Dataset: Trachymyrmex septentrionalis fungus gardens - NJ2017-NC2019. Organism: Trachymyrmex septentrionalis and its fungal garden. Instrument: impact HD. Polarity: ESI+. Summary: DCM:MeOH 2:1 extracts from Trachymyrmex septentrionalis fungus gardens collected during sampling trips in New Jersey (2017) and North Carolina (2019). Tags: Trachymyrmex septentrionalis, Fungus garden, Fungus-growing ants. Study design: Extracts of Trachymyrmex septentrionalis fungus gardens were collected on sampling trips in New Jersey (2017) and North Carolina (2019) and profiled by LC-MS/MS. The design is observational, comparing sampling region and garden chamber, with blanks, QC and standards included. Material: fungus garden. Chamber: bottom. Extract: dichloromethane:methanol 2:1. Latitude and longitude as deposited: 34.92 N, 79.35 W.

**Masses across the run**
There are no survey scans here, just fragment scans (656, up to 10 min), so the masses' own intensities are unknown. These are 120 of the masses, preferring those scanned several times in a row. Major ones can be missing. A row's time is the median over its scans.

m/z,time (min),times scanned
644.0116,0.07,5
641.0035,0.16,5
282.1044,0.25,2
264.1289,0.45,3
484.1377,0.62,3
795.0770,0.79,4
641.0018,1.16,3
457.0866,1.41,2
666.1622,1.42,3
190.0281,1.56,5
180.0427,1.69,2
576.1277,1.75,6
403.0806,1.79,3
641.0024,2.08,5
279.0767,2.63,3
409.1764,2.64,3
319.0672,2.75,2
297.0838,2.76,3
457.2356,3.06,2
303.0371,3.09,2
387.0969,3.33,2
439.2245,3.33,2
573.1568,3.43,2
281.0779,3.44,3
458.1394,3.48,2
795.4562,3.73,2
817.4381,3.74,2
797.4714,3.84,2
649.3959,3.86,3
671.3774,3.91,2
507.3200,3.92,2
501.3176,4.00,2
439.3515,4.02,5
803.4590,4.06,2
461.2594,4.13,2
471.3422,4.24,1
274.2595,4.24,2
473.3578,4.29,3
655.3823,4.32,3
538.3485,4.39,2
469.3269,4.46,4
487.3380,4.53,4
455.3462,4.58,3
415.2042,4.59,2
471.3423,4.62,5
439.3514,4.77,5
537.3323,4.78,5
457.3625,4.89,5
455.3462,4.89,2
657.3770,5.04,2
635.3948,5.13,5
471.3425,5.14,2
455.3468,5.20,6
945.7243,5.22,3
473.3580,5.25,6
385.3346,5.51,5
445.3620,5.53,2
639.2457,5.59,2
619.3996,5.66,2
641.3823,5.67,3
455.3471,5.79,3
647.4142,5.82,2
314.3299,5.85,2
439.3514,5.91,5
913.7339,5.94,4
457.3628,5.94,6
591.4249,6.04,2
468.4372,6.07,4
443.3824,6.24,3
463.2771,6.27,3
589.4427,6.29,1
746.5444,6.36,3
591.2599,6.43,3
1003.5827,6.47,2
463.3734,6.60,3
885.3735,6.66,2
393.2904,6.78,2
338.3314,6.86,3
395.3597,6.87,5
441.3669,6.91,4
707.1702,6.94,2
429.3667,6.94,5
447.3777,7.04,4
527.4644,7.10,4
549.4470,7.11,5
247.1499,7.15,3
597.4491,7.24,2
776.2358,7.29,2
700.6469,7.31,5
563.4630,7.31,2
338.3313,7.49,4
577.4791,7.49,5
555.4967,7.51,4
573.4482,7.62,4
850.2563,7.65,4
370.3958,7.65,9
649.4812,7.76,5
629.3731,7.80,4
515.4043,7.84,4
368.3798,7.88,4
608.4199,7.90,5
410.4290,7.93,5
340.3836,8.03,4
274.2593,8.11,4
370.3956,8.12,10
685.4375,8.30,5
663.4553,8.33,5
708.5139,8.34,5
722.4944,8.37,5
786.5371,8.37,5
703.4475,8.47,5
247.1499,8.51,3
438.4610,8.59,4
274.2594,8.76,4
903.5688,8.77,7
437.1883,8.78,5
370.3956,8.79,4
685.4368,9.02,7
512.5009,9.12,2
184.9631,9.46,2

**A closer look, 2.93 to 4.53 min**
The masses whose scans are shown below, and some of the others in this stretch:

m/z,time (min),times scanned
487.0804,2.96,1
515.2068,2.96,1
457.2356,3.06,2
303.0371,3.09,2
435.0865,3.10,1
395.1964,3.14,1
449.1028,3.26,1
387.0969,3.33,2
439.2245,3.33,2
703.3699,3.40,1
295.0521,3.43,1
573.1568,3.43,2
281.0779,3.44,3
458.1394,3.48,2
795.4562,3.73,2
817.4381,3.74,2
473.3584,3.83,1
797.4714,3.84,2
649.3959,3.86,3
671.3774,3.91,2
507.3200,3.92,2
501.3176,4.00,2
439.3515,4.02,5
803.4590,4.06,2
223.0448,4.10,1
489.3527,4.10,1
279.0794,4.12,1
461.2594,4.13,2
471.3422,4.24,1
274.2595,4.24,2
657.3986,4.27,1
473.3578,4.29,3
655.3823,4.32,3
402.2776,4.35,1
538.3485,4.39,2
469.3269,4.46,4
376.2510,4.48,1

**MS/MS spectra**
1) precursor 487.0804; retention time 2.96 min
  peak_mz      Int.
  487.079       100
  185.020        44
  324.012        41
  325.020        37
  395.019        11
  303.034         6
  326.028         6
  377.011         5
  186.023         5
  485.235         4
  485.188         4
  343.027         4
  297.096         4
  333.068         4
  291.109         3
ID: Best ion formula, uncertain: C18H20ClF3N4NaO3S+.
Assigned peaks:
- 326.028 C12H9ClF3N3NaO+ (loss of C6H11NO2S)
- 487.079 precursor

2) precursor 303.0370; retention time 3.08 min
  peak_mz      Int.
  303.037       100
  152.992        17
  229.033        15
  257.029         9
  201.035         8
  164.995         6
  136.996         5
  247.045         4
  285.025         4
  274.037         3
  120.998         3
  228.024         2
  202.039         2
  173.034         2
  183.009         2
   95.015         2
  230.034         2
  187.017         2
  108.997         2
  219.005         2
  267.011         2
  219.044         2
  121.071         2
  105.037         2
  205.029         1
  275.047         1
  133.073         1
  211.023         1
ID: Precursor loses H2O to 285.025. By mass alone: 173.034 C9H5N2O2+.

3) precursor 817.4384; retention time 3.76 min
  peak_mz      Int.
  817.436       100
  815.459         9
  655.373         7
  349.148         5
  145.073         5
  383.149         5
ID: Best ion formula, uncertain: C44H58N8NaO6+.
Possible structures for C44H58N8O6 [M+Na]+ (probability):
- CC(C)C(NC(=O)N(C)Cc1ccccn1)C(=O)NC(Cc1ccccc1)C(O)C(O)C(Cc1ccccc1)NC(=O)C(NC(=O)N(C)Cc1ccccn1)C(C)C (48%)
- other (52%)
Assigned peaks:
- 145.073 C7H10N2Na+
- 349.148 C14H22N4NaO5+
- 817.436 precursor

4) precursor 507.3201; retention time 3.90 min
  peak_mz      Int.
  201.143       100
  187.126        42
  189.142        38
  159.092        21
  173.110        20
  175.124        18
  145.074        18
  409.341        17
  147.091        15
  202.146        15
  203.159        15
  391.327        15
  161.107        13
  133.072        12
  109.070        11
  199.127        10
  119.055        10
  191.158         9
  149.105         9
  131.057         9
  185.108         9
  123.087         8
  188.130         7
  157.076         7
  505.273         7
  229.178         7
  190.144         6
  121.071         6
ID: By mass alone: 161.107 C10H13N2+, 159.092 C10H11N2+, 157.076 C10H9N2+.

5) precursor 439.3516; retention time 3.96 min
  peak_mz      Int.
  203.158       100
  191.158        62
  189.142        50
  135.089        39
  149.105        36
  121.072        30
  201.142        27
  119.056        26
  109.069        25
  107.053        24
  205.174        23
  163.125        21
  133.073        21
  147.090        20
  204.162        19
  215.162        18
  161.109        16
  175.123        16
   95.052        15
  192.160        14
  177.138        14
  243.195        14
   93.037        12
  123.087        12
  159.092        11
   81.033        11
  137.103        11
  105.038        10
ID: By mass alone: 159.092 C10H11N2+, 81.033 C5H5O+.

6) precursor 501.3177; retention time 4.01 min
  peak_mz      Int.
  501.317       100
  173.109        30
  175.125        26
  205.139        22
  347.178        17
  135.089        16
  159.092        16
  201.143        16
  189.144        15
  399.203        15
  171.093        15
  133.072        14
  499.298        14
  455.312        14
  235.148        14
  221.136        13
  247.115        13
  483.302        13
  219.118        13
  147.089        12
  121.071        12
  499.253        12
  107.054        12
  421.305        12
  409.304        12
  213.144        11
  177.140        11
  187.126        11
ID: Precursor loses CH2O2 to 455.312. By mass alone: 159.092 C10H11N2+.

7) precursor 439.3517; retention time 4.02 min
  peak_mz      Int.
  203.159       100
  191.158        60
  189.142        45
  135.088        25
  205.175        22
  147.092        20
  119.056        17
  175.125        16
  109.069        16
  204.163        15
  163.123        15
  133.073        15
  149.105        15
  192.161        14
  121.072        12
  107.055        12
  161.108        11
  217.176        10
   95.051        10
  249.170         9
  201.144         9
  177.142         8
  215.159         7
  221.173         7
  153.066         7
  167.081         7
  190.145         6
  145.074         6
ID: By mass alone: 167.081 C8H11N2O2+, 163.123 C10H15N2+, 161.108 C10H13N2+, 147.092 C9H11N2+.

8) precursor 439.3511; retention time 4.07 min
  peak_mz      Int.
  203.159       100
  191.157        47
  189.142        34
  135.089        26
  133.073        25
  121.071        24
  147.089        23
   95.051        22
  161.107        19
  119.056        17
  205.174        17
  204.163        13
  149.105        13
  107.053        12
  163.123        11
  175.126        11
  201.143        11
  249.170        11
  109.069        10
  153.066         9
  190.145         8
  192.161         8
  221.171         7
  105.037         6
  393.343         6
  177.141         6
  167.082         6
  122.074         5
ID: By mass alone: 167.082 C8H11N2O2+, 163.123 C10H15N2+, 161.107 C10H13N2+, 153.066 C7H9N2O2+.

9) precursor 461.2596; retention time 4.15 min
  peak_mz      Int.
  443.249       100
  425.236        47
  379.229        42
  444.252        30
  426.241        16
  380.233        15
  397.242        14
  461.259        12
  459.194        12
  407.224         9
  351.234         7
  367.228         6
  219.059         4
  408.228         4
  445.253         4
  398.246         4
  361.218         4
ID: Precursor loses H2O to 443.249, 2 H2O to 425.236, CH2O2 + H2O to 397.242.

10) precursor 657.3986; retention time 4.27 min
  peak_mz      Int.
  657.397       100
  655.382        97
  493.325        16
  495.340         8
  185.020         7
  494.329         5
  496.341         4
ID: C36H58NaO9+; most likely C36H58O9 as [M+Na]+. No structure assigned.

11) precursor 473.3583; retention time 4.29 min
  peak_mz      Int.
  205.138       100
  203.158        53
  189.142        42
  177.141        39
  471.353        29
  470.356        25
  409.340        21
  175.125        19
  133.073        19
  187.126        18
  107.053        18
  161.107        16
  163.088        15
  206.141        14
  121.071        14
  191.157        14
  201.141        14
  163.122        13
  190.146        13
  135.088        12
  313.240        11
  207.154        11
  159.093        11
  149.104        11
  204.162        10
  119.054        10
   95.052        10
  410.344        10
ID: By mass alone: 161.107 C10H13N2+.

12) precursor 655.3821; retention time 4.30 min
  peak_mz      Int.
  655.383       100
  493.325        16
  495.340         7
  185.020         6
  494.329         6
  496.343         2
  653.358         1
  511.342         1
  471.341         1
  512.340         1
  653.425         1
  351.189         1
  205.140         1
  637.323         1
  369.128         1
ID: C36H56NaO9+; most likely C36H56O9 as [M+Na]+. No structure assigned.

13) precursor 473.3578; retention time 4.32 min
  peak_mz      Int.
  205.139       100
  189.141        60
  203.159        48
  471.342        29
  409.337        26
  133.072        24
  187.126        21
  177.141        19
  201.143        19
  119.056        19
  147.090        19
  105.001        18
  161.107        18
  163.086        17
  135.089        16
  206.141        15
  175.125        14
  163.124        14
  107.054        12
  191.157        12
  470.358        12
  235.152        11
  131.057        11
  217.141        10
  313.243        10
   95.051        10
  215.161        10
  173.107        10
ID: By mass alone: 173.107 C11H13N2+.

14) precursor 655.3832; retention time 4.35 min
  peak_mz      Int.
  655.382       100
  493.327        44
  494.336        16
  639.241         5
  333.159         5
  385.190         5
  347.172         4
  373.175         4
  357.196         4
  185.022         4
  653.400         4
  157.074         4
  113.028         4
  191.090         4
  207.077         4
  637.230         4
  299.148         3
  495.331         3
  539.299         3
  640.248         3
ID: Best ion formula, uncertain: C36H56NaO9+.

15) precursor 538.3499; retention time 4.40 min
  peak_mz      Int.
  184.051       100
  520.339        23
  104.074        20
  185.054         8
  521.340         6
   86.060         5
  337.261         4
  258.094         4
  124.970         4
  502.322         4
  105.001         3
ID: Precursor loses H2O to 520.339. By mass alone: 86.060 C4H8NO+.

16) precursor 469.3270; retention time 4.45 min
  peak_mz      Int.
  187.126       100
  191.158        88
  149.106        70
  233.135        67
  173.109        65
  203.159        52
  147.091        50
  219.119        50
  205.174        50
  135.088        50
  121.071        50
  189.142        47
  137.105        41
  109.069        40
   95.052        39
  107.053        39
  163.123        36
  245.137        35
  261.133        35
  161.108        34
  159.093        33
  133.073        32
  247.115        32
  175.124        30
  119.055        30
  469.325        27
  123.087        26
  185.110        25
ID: By mass alone: 163.123 C10H15N2+.

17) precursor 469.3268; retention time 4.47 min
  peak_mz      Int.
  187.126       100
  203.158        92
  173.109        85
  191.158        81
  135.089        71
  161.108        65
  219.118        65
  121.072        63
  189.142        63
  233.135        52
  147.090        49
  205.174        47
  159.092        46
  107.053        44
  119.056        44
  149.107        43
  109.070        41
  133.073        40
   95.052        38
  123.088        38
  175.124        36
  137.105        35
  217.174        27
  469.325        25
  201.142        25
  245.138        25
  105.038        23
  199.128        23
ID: By mass alone: 161.108 C10H13N2+, 159.092 C10H11N2+, 149.107 C9H13N2+.

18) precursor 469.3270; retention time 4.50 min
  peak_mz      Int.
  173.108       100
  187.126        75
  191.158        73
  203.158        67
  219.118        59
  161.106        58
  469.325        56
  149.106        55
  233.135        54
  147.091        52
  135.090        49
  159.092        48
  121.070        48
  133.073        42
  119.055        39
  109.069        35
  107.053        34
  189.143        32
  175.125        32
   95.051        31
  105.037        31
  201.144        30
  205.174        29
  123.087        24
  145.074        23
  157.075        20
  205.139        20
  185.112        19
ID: By mass alone: 159.092 C10H11N2+.

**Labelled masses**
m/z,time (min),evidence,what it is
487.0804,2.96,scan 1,tentatively C18H20ClF3N4NaO3S+
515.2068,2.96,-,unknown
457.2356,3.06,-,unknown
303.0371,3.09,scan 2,unknown
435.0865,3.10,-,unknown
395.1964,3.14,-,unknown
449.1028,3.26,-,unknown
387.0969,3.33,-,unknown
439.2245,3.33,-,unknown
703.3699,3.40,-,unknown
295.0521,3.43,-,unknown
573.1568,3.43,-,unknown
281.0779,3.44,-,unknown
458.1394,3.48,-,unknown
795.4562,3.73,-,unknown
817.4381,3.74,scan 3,tentatively C44H58N8NaO6+
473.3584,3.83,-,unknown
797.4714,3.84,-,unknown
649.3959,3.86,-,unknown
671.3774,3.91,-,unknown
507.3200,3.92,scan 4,unknown
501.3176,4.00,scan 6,unknown
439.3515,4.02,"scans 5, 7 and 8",unknown
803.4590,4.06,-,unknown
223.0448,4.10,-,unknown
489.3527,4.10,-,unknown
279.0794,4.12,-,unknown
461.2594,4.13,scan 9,unknown
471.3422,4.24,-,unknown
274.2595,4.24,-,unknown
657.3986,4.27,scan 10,probably C36H58O9 [M+Na]+
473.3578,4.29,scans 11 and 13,unknown
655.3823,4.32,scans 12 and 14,probably C36H56O9 [M+Na]+
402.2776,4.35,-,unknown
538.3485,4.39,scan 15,unknown
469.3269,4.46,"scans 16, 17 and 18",unknown
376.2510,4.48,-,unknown